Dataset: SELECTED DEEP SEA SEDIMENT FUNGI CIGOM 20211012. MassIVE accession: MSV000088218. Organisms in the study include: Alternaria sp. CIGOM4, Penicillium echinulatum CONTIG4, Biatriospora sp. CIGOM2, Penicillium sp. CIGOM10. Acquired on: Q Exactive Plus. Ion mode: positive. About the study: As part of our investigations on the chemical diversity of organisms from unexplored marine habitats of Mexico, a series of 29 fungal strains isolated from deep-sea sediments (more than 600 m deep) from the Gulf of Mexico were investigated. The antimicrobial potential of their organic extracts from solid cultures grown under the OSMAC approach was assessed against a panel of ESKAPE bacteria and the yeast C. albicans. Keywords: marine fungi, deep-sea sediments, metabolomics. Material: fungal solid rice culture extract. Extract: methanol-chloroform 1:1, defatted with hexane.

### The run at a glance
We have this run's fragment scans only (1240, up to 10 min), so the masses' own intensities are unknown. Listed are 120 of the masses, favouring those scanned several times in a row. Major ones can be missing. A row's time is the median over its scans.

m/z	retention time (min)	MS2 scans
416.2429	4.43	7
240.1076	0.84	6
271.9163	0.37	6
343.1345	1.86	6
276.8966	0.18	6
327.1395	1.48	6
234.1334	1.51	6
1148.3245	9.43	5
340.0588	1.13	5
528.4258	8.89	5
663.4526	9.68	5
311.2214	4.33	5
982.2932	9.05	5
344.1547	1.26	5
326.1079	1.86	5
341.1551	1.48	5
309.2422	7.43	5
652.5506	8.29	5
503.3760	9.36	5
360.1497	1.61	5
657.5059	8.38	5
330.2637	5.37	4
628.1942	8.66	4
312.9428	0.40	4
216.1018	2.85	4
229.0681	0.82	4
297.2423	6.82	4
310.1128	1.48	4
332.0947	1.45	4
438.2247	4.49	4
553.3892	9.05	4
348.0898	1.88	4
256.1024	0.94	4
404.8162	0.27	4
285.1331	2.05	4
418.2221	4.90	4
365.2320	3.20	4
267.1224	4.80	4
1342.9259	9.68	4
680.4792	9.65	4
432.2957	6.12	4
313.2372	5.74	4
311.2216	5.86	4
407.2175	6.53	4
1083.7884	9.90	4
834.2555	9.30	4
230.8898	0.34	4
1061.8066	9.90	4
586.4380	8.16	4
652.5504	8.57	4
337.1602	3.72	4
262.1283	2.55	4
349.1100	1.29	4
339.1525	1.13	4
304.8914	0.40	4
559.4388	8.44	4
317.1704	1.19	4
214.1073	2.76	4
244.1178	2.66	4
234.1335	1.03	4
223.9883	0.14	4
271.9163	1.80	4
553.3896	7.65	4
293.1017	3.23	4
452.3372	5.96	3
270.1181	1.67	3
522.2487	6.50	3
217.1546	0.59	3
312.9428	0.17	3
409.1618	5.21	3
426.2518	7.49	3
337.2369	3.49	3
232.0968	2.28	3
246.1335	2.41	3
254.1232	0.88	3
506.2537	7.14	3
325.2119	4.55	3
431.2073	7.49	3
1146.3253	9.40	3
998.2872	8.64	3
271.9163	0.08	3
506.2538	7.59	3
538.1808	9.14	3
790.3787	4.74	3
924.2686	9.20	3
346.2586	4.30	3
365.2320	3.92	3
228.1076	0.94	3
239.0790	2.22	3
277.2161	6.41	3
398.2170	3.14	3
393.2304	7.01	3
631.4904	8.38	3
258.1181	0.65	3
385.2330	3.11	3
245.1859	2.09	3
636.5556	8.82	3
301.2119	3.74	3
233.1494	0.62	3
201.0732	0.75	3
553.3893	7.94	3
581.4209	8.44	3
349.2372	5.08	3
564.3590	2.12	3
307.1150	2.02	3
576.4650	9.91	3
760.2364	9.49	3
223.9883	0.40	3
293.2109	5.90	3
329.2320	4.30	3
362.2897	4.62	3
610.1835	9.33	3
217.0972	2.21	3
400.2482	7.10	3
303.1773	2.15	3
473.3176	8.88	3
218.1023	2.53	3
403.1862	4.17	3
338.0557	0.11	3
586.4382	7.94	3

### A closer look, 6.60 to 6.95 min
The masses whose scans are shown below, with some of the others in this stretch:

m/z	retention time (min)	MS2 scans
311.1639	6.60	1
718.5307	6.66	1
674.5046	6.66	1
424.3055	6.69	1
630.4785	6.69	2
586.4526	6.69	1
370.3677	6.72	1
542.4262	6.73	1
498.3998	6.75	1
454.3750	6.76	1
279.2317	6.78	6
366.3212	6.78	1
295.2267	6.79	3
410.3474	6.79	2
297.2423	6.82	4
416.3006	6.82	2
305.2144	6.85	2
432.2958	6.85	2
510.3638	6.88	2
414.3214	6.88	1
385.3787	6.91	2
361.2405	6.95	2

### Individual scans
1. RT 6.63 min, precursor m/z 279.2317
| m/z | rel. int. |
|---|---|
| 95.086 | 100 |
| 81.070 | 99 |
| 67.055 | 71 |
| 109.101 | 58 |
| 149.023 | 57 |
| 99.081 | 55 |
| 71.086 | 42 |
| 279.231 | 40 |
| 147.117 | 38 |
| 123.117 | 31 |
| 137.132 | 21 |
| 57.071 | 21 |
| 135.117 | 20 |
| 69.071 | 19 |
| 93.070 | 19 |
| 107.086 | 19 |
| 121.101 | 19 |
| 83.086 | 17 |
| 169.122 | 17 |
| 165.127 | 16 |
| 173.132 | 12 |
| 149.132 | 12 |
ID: Ion formula C18H31O2+; adduct and structure open. (p = 1.00). Class: Fatty Acyls.
Peaks: m/z 279.231 C18H31O2+ (precursor); m/z 169.122 C10H17O2+; m/z 165.127 C11H17O+; m/z 149.132 C11H17+; m/z 147.117 C11H15+; m/z 137.132 C10H17+; m/z 135.117 C10H15+; m/z 123.117 C9H15+; m/z 121.101 C9H13+; m/z 109.101 C8H13+; m/z 107.086 C8H11+; m/z 99.081 C6H11O+; m/z 95.086 C7H11+; m/z 93.070 C7H9+; m/z 83.086 C6H11+; m/z 81.070 C6H9+; m/z 71.086 C5H11+; m/z 69.071 C5H9+; m/z 67.055 C5H7+; m/z 57.071 C4H9+

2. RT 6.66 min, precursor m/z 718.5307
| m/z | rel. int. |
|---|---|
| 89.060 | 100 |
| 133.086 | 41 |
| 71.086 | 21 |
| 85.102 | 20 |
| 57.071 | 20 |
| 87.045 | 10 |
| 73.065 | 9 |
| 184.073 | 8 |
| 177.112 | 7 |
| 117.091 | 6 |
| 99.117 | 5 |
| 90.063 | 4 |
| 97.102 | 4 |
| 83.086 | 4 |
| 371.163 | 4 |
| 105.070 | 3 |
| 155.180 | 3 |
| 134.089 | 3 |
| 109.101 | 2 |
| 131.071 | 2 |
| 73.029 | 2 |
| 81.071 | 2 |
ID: C35H76NO13+; most likely C35H72O13 as [M+NH4]+. No structure assigned. (p = 0.98). Class: Organooxygen compounds.
Ranked candidates for C35H72O13 [M+NH4]+: CCCCCCCCCCCOCCOCCOCCOCCOCCOCCOCCOCCOCCOCCOCCOCCO, p=0.48; other, p=0.52
Peaks: m/z 177.112 C8H17O4+; m/z 133.086 C6H13O3+; m/z 117.091 C6H13O2+; m/z 99.117 C7H15+; m/z 97.102 C7H13+; m/z 89.060 C4H9O2+; m/z 87.045 C4H7O2+; m/z 85.102 C6H13+; m/z 73.065 C4H9O+; m/z 71.086 C5H11+; m/z 57.071 C4H9+

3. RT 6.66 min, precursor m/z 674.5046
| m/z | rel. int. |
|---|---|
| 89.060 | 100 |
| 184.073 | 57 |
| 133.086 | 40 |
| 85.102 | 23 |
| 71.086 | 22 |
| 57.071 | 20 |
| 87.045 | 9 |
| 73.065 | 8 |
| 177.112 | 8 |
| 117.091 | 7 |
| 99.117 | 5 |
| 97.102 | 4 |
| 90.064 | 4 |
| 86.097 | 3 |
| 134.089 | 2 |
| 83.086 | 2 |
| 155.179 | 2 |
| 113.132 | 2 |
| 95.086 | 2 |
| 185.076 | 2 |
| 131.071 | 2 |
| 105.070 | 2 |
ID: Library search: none. No confident formula. Low-mass fragments fit 133.086 C6H13O3+, 117.091 C6H13O2+, 99.117 C7H15+, 89.060 C4H9O2+, 87.045 C4H7O2+, 85.102 C6H13+.

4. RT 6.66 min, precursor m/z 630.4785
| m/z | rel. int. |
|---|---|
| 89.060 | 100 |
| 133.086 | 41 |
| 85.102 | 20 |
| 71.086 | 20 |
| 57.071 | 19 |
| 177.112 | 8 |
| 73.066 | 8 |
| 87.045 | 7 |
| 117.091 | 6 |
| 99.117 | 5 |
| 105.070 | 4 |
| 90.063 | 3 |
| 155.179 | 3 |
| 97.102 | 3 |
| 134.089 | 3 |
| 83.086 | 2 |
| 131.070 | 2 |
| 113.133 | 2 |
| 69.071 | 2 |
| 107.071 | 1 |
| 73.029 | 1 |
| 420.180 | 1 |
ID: [M+NH4]+ of C31H64O11; a weak lead is CCCCCCCCCCCOCCOCCOCCOCCOCCOCCOCCOCCOCCOCCO or something close to it. (p = 0.61). Class: Organooxygen compounds.
Peaks: m/z 177.112 C8H17O4+; m/z 133.086 C6H13O3+; m/z 117.091 C6H13O2+; m/z 99.117 C7H15+; m/z 89.060 C4H9O2+; m/z 87.045 C4H7O2+; m/z 85.102 C6H13+; m/z 73.066 C4H9O+; m/z 71.086 C5H11+; m/z 57.071 C4H9+

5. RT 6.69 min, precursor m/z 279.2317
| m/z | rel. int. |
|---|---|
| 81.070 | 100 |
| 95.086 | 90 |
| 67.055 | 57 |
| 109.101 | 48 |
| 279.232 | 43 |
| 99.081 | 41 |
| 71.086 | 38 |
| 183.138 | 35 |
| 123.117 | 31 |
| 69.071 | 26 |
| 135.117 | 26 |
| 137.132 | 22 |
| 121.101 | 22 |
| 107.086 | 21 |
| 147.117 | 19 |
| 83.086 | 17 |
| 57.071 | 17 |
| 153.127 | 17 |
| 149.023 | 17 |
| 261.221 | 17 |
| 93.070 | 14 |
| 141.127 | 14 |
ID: Ion formula C18H31O2+; adduct and structure open. (p = 1.00). Class: Fatty Acyls.
Peaks: m/z 279.232 C18H31O2+ (precursor); m/z 261.221 C18H29O+ loss of H2O; m/z 183.138 C11H19O2+ loss of C7H12; m/z 153.127 C10H17O+; m/z 147.117 C11H15+; m/z 141.127 C9H17O+; m/z 137.132 C10H17+; m/z 135.117 C10H15+; m/z 123.117 C9H15+; m/z 121.101 C9H13+; m/z 109.101 C8H13+; m/z 107.086 C8H11+; m/z 99.081 C6H11O+; m/z 95.086 C7H11+; m/z 93.070 C7H9+; m/z 83.086 C6H11+; m/z 81.070 C6H9+; m/z 71.086 C5H11+; m/z 69.071 C5H9+; m/z 67.055 C5H7+; m/z 57.071 C4H9+

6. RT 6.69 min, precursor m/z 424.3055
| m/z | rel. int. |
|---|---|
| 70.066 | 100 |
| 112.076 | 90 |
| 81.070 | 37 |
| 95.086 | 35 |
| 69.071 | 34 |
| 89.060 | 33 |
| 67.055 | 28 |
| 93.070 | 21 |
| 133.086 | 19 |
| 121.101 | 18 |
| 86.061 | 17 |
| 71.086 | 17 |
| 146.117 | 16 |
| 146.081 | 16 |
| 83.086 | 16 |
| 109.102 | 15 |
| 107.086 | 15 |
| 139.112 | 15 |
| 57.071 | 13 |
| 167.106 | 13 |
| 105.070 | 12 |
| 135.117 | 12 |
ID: C24H42NO5+; most likely C24H41NO5 as [M+H]+. No structure assigned. (p = 0.70).
Peaks: m/z 167.106 C10H15O2+; m/z 146.117 C7H16NO2+; m/z 146.081 C6H12NO3+; m/z 139.112 C9H15O+; m/z 135.117 C10H15+; m/z 121.101 C9H13+; m/z 112.076 C6H10NO+; m/z 109.102 C8H13+; m/z 107.086 C8H11+; m/z 105.070 C8H9+; m/z 95.086 C7H11+; m/z 93.070 C7H9+; m/z 86.061 C4H8NO+; m/z 83.086 C6H11+; m/z 81.070 C6H9+; m/z 71.086 C5H11+; m/z 70.066 C4H8N+; m/z 69.071 C5H9+; m/z 67.055 C5H7+; m/z 57.071 C4H9+

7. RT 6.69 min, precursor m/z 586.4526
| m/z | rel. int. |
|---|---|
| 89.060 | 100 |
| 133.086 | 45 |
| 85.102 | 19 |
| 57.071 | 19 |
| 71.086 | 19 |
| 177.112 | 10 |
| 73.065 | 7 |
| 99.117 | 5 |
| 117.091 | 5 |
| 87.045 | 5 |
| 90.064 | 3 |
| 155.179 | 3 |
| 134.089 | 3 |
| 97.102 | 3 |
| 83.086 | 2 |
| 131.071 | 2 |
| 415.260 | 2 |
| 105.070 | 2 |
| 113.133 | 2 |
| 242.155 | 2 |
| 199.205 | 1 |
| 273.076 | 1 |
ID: [M+NH4]+ of C29H60O10; a weak lead is CCCCCCCCCCCOCCOCCOCCOCCOCCOCCOCCOCCOCCO or something close to it. (p = 0.61). Class: Organooxygen compounds.
Peaks: m/z 177.112 C8H17O4+; m/z 133.086 C6H13O3+; m/z 117.091 C6H13O2+; m/z 99.117 C7H15+; m/z 89.060 C4H9O2+; m/z 87.045 C4H7O2+; m/z 85.102 C6H13+; m/z 73.065 C4H9O+; m/z 71.086 C5H11+; m/z 57.071 C4H9+

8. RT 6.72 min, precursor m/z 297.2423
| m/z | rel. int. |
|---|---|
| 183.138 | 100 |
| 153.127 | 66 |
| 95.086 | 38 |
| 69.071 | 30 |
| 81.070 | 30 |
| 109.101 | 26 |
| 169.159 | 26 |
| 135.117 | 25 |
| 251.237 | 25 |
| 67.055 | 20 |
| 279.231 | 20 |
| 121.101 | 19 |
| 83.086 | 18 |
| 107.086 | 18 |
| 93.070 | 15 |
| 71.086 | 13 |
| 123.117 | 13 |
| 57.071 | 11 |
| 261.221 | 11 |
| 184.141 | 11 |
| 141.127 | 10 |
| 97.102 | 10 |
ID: Ion formula C18H33O3+; adduct and structure open. (p = 1.00). Class: Fatty Acyls.
Peaks: m/z 261.221 C18H29O+ loss of 2 H2O; m/z 251.237 C17H31O+ loss of CH2O2; m/z 183.138 C11H19O2+; m/z 169.159 C11H21O+; m/z 153.127 C10H17O+; m/z 141.127 C9H17O+; m/z 135.117 C10H15+; m/z 123.117 C9H15+; m/z 121.101 C9H13+; m/z 109.101 C8H13+; m/z 107.086 C8H11+; m/z 97.102 C7H13+; m/z 95.086 C7H11+; m/z 93.070 C7H9+; m/z 83.086 C6H11+; m/z 81.070 C6H9+; m/z 71.086 C5H11+; m/z 69.071 C5H9+; m/z 67.055 C5H7+; m/z 57.071 C4H9+

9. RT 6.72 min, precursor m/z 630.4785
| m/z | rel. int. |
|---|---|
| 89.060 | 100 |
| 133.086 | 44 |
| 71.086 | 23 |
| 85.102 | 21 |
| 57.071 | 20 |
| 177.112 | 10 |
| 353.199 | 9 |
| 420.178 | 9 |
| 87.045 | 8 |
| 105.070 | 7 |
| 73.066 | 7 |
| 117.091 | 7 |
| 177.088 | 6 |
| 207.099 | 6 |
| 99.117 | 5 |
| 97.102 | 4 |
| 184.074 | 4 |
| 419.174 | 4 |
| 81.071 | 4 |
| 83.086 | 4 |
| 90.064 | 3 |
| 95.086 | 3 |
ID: [M+NH4]+ of C31H64O11; a weak lead is CCCCCCCCCCCOCCOCCOCCOCCOCCOCCOCCOCCOCCOCCO or something close to it. (p = 0.58). Class: Organooxygen compounds.
Peaks: m/z 177.112 C8H17O4+; m/z 133.086 C6H13O3+; m/z 117.091 C6H13O2+; m/z 105.070 C8H9+; m/z 99.117 C7H15+; m/z 97.102 C7H13+; m/z 89.060 C4H9O2+; m/z 87.045 C4H7O2+; m/z 85.102 C6H13+; m/z 73.066 C4H9O+; m/z 71.086 C5H11+; m/z 57.071 C4H9+

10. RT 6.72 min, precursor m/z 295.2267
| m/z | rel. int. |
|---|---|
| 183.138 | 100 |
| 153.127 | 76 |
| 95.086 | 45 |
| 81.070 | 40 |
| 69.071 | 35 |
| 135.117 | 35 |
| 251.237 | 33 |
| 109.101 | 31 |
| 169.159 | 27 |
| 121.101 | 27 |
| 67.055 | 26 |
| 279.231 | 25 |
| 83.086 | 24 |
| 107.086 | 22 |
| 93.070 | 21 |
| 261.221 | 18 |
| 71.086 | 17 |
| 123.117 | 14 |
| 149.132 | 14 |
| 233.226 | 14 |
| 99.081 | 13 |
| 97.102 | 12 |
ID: Ion formula C18H31O3+; adduct and structure open. (p = 1.00).
Peaks: m/z 251.237 C17H31O+ loss of CO2; m/z 233.226 C17H29+ loss of CH2O3; m/z 183.138 C11H19O2+; m/z 169.159 C11H21O+; m/z 153.127 C10H17O+; m/z 149.132 C11H17+; m/z 135.117 C10H15+; m/z 123.117 C9H15+; m/z 121.101 C9H13+; m/z 109.101 C8H13+; m/z 107.086 C8H11+; m/z 99.081 C6H11O+; m/z 97.102 C7H13+; m/z 95.086 C7H11+; m/z 93.070 C7H9+; m/z 83.086 C6H11+; m/z 81.070 C6H9+; m/z 71.086 C5H11+; m/z 69.071 C5H9+; m/z 67.055 C5H7+

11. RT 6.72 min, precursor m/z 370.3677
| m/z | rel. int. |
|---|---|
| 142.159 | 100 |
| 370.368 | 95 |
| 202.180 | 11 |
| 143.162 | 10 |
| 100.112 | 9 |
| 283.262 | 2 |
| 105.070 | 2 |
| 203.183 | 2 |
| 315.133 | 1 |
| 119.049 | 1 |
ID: C23H48NO2+; most likely C23H47NO2 as [M+H]+. No structure assigned. (p = 0.97). Class: Fatty Acyls.
Ranked candidates for C23H47NO2 [M+H]+: CCCCCCCCCCCCOC(=O)CCN(CCCC)CCCC (in silico), p=0.15; other, p=0.85
Peaks: m/z 370.368 C23H48NO2+ (precursor); m/z 202.180 C11H24NO2+; m/z 142.159 C9H20N+; m/z 100.112 C6H14N+

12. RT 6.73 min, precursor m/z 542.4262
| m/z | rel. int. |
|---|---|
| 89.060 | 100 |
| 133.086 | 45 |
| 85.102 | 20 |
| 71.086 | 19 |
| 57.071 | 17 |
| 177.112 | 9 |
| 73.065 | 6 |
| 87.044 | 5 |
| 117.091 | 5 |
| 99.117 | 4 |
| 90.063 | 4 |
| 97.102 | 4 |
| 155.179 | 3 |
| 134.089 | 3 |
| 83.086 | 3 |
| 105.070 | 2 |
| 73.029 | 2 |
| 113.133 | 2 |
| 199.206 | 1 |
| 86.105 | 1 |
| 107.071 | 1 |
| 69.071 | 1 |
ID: [M+NH4]+ of C27H56O9; a weak lead is CCCCCCCCCCCOCCOCCOCCOCCOCCOCCOCCOCCO or something close to it. (p = 0.60). Class: Organooxygen compounds.
Peaks: m/z 177.112 C8H17O4+; m/z 133.086 C6H13O3+; m/z 117.091 C6H13O2+; m/z 99.117 C7H15+; m/z 89.060 C4H9O2+; m/z 87.044 C4H7O2+; m/z 85.102 C6H13+; m/z 73.065 C4H9O+; m/z 71.086 C5H11+; m/z 57.071 C4H9+

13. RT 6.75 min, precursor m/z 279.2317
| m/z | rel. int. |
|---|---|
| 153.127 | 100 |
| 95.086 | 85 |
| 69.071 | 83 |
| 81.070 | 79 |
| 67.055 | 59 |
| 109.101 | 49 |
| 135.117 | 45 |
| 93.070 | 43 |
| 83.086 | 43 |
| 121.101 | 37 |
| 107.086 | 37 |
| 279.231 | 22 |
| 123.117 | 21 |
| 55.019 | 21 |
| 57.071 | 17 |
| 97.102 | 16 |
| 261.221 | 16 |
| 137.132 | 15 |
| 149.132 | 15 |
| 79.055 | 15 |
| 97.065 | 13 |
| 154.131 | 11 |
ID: Ion formula C18H31O2+; adduct and structure open. (p = 1.00). Class: Fatty Acyls.
Peaks: m/z 279.231 C18H31O2+ (precursor); m/z 261.221 C18H29O+ loss of H2O; m/z 153.127 C10H17O+; m/z 149.132 C11H17+; m/z 137.132 C10H17+; m/z 135.117 C10H15+; m/z 123.117 C9H15+; m/z 121.101 C9H13+; m/z 109.101 C8H13+; m/z 107.086 C8H11+; m/z 97.102 C7H13+; m/z 97.065 C6H9O+; m/z 95.086 C7H11+; m/z 93.070 C7H9+; m/z 83.086 C6H11+; m/z 81.070 C6H9+; m/z 79.055 C6H7+; m/z 69.071 C5H9+; m/z 67.055 C5H7+; m/z 57.071 C4H9+; m/z 55.019 C3H3O+

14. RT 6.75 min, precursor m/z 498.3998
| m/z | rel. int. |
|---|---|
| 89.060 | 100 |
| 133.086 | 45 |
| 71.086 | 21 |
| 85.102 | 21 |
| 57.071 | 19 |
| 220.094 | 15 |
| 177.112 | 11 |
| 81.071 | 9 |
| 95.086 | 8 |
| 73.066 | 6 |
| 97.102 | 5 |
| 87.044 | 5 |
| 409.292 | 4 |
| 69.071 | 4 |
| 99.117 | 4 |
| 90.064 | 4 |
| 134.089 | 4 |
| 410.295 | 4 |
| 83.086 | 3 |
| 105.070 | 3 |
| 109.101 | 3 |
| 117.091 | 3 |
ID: C25H56NO8+; most likely C25H52O8 as [M+NH4]+. No structure assigned. (p = 0.96). Class: Organooxygen compounds.
Ranked candidates for C25H52O8 [M+NH4]+: CCCCCCCCCCCOCCOCCOCCOCCOCCOCCOCCO, p=0.47; other, p=0.53
Peaks: m/z 177.112 C8H17O4+; m/z 133.086 C6H13O3+; m/z 97.102 C7H13+; m/z 95.086 C7H11+; m/z 89.060 C4H9O2+; m/z 87.044 C4H7O2+; m/z 85.102 C6H13+; m/z 81.071 C6H9+; m/z 73.066 C4H9O+; m/z 71.086 C5H11+; m/z 69.071 C5H9+; m/z 57.071 C4H9+

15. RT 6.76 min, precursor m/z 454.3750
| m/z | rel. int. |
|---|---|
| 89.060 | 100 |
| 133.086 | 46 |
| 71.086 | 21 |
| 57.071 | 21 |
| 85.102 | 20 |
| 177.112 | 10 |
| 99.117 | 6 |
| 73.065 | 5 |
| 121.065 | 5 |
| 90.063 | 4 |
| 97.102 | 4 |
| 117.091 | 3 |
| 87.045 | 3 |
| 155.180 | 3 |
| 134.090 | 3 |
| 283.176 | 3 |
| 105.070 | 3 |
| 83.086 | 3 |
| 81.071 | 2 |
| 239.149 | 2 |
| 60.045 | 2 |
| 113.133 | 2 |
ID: [M+NH4]+ of C23H48O7; a weak lead is CCCCCCCCCCCOCCOCCOCCOCCOCCOCCO or something close to it. (p = 0.65). Class: Organooxygen compounds.
Peaks: m/z 177.112 C8H17O4+; m/z 133.086 C6H13O3+; m/z 121.065 C8H9O+; m/z 99.117 C7H15+; m/z 89.060 C4H9O2+; m/z 85.102 C6H13+; m/z 73.065 C4H9O+; m/z 71.086 C5H11+; m/z 57.071 C4H9+

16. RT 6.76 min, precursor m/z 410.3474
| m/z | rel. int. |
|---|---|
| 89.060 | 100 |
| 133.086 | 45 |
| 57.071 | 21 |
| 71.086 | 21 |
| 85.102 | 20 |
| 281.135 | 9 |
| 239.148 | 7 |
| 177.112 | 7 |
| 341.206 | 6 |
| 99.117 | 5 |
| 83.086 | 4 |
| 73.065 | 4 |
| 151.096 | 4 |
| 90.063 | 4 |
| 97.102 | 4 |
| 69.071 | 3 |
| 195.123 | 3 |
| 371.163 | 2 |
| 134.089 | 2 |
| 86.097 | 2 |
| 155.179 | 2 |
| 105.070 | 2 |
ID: C21H48NO6+; most likely C21H44O6 as [M+NH4]+. No structure assigned. (p = 0.98).
Ranked candidates for C21H44O6 [M+NH4]+: 2-[2-[2-[2-(2-undecoxyethoxy)ethoxy]ethoxy]ethoxy]ethanol, CCCCCCCCCCCOCCOCCOCCOCCOCCO, p=0.44; CCCCCCCC(C)CCOCCOCCOCCOCCOCCO, p=0.07; CCCCCCC(C)CCCOCCOCCOCCOCCOCCO, p=0.05; CCCCCCCCC(C)COCCOCCOCCOCCOCCO, p=0.05; CC(C)CCCCCCCCOCCOCCOCCOCCOCCO, p=0.04; other, p=0.35
Peaks: m/z 99.117 C7H15+; m/z 85.102 C6H13+; m/z 83.086 C6H11+; m/z 73.065 C4H9O+; m/z 71.086 C5H11+; m/z 57.071 C4H9+

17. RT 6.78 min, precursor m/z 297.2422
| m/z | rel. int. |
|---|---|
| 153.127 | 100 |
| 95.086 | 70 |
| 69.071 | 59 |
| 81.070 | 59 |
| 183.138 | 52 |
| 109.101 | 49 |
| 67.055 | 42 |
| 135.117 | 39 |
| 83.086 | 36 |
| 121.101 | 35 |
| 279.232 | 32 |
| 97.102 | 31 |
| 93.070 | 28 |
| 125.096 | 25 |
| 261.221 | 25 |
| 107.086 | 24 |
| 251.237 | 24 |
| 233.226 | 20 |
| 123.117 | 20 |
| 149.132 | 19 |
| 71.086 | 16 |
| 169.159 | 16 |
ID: Likely the lipid FA 18:2;O (C18H32O3, [M+H]+). (p = 0.88).
Peaks: m/z 279.232 C18H31O2+ loss of H2O; m/z 251.237 C17H31O+ loss of CH2O2; m/z 233.226 C17H29+ loss of CH2O2 + H2O; m/z 183.138 C11H19O2+; m/z 169.159 C11H21O+; m/z 153.127 C10H17O+; m/z 149.132 C11H17+; m/z 135.117 C10H15+; m/z 125.096 C8H13O+; m/z 123.117 C9H15+; m/z 121.101 C9H13+; m/z 109.101 C8H13+; m/z 107.086 C8H11+; m/z 97.102 C7H13+; m/z 95.086 C7H11+; m/z 93.070 C7H9+; m/z 83.086 C6H11+; m/z 81.070 C6H9+; m/z 71.086 C5H11+; m/z 69.071 C5H9+; m/z 67.055 C5H7+

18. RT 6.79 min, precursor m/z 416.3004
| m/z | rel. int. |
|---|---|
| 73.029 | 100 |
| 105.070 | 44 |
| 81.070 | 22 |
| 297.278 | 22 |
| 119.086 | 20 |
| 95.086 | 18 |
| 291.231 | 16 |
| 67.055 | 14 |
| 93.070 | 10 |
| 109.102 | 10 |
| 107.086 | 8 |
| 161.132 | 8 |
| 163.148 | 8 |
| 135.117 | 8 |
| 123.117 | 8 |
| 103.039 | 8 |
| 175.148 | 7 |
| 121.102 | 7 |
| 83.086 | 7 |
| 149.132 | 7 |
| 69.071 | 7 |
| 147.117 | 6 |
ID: C22H42NO6+; most likely C22H38O6 as [M+NH4]+. No structure assigned. (p = 0.73).
Peaks: m/z 175.148 C13H19+; m/z 163.148 C12H19+; m/z 161.132 C12H17+; m/z 149.132 C11H17+; m/z 147.117 C11H15+; m/z 135.117 C10H15+; m/z 123.117 C9H15+; m/z 121.102 C9H13+; m/z 119.086 C9H11+; m/z 109.102 C8H13+; m/z 107.086 C8H11+; m/z 105.070 C8H9+; m/z 103.039 C4H7O3+; m/z 95.086 C7H11+; m/z 93.070 C7H9+; m/z 83.086 C6H11+; m/z 81.070 C6H9+; m/z 73.029 C3H5O2+; m/z 69.071 C5H9+; m/z 67.055 C5H7+

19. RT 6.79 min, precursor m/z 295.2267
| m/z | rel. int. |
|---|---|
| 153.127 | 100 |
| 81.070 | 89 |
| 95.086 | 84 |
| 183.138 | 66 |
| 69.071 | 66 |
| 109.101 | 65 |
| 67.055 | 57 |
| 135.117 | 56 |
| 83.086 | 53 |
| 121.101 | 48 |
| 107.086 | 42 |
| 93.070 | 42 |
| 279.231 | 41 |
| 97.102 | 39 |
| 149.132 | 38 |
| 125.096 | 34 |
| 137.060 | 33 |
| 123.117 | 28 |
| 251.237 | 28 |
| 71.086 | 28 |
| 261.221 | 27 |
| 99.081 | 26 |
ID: Ion formula C18H31O3+; adduct and structure open. This scan alone may not settle the call. (p = 0.98).
Peaks: m/z 251.237 C17H31O+ loss of CO2; m/z 183.138 C11H19O2+; m/z 153.127 C10H17O+; m/z 149.132 C11H17+; m/z 137.060 C8H9O2+; m/z 135.117 C10H15+; m/z 125.096 C8H13O+; m/z 123.117 C9H15+; m/z 121.101 C9H13+; m/z 109.101 C8H13+; m/z 107.086 C8H11+; m/z 99.081 C6H11O+; m/z 97.102 C7H13+; m/z 95.086 C7H11+; m/z 93.070 C7H9+; m/z 83.086 C6H11+; m/z 81.070 C6H9+; m/z 71.086 C5H11+; m/z 69.071 C5H9+; m/z 67.055 C5H7+

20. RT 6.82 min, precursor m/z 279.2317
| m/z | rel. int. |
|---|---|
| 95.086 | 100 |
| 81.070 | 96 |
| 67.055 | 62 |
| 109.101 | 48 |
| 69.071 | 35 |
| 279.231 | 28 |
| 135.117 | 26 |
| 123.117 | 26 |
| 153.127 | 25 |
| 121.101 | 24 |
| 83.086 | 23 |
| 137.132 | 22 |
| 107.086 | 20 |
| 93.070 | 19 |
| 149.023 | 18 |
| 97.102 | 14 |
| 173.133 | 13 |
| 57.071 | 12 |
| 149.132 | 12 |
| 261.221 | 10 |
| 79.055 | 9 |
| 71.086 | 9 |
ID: Ion formula C18H31O2+; adduct and structure open. (p = 1.00). Class: Fatty Acyls.
Peaks: m/z 279.231 C18H31O2+ (precursor); m/z 261.221 C18H29O+ loss of H2O; m/z 153.127 C10H17O+; m/z 149.132 C11H17+; m/z 137.132 C10H17+; m/z 135.117 C10H15+; m/z 123.117 C9H15+; m/z 121.101 C9H13+; m/z 109.101 C8H13+; m/z 107.086 C8H11+; m/z 97.102 C7H13+; m/z 95.086 C7H11+; m/z 93.070 C7H9+; m/z 83.086 C6H11+; m/z 81.070 C6H9+; m/z 79.055 C6H7+; m/z 71.086 C5H11+; m/z 69.071 C5H9+; m/z 67.055 C5H7+; m/z 57.071 C4H9+

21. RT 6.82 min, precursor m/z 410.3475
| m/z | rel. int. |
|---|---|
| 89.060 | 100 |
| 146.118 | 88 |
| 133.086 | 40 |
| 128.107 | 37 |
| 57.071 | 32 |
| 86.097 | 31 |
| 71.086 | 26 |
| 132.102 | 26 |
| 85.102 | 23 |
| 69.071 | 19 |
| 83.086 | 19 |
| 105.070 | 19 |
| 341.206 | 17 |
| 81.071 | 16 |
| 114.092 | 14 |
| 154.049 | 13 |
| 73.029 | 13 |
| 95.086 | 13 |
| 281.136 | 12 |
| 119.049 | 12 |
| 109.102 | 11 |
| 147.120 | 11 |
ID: Tentative composition C21H48NO6+. (p = 0.58).
Peaks: m/z 119.049 C8H7O+; m/z 109.102 C8H13+; m/z 105.070 C8H9+; m/z 95.086 C7H11+; m/z 85.102 C6H13+; m/z 83.086 C6H11+; m/z 81.071 C6H9+; m/z 73.029 C3H5O2+; m/z 71.086 C5H11+; m/z 69.071 C5H9+; m/z 57.071 C4H9+

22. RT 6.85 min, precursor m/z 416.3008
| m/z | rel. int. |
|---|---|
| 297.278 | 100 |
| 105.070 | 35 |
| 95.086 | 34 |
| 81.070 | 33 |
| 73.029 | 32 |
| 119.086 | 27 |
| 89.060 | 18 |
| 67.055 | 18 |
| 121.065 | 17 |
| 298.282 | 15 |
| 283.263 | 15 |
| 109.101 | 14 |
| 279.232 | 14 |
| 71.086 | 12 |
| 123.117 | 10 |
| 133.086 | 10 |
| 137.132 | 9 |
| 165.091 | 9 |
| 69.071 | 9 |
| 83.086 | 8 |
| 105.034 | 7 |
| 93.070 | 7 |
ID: C22H42NO6+; most likely C22H38O6 as [M+NH4]+. No structure assigned. (p = 0.89).
Peaks: m/z 283.263 C18H35O2+; m/z 279.232 C18H31O2+; m/z 165.091 C10H13O2+; m/z 137.132 C10H17+; m/z 123.117 C9H15+; m/z 121.065 C8H9O+; m/z 119.086 C9H11+; m/z 109.101 C8H13+; m/z 105.070 C8H9+; m/z 105.034 C7H5O+; m/z 95.086 C7H11+; m/z 93.070 C7H9+; m/z 83.086 C6H11+; m/z 81.070 C6H9+; m/z 73.029 C3H5O2+; m/z 71.086 C5H11+; m/z 69.071 C5H9+; m/z 67.055 C5H7+

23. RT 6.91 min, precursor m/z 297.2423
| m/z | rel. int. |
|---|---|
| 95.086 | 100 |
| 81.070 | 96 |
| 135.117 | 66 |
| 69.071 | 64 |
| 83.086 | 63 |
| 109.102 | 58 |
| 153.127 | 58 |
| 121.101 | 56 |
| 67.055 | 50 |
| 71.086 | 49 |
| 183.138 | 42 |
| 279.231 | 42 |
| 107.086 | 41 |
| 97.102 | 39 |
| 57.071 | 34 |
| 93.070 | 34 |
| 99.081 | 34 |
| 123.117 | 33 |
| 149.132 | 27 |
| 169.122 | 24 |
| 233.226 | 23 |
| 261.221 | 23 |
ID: Likely the lipid FA 18:2;O (C18H32O3, [M+H]+). (p = 0.87).
Peaks: m/z 261.221 C18H29O+ loss of 2 H2O; m/z 233.226 C17H29+ loss of CH2O2 + H2O; m/z 183.138 C11H19O2+; m/z 169.122 C10H17O2+; m/z 153.127 C10H17O+; m/z 149.132 C11H17+; m/z 135.117 C10H15+; m/z 123.117 C9H15+; m/z 121.101 C9H13+; m/z 109.102 C8H13+; m/z 107.086 C8H11+; m/z 99.081 C6H11O+; m/z 97.102 C7H13+; m/z 95.086 C7H11+; m/z 93.070 C7H9+; m/z 83.086 C6H11+; m/z 81.070 C6H9+; m/z 71.086 C5H11+; m/z 69.071 C5H9+; m/z 67.055 C5H7+; m/z 57.071 C4H9+

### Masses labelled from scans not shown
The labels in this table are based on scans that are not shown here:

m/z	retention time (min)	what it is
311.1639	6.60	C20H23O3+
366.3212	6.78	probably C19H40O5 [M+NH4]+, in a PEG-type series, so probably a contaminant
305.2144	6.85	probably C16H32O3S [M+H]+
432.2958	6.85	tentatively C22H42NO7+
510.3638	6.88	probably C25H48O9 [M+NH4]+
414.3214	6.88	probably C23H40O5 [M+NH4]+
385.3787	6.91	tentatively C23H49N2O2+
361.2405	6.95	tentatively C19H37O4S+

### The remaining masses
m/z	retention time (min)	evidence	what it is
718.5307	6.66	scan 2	probably C35H72O13 [M+NH4]+, in a PEG-type series, so probably a contaminant
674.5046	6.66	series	likely a PEG-type polymer or detergent, in a series with steps of C2H4O
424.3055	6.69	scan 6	probably C24H41NO5 [M+H]+
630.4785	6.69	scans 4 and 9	tentatively CCCCCCCCCCCOCCOCCOCCOCCOCCOCCOCCOCCOCCOCCO or an isomer, C31H64O11 [M+NH4]+, usually a lab contaminant
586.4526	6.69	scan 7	tentatively CCCCCCCCCCCOCCOCCOCCOCCOCCOCCOCCOCCOCCO or an isomer, C29H60O10 [M+NH4]+, usually a lab contaminant
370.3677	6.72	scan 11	probably C23H47NO2 [M+H]+
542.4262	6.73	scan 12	tentatively CCCCCCCCCCCOCCOCCOCCOCCOCCOCCOCCOCCO or an isomer, C27H56O9 [M+NH4]+, usually a lab contaminant
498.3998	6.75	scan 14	probably C25H52O8 [M+NH4]+, in a PEG-type series, so probably a contaminant
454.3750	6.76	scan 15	tentatively CCCCCCCCCCCOCCOCCOCCOCCOCCOCCO or an isomer, C23H48O7 [M+NH4]+, usually a lab contaminant
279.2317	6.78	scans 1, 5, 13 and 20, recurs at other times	C18H31O2+ (perhaps background, or a peak's tail)
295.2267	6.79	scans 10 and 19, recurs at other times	C18H31O3+ (perhaps background, or a peak's tail)
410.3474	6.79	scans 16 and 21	probably C21H44O6 [M+NH4]+, in a PEG-type series, so probably a contaminant
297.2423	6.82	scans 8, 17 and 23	likely FA 18:2;O, C18H32O3 [M+H]+
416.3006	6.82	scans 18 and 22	probably C22H38O6 [M+NH4]+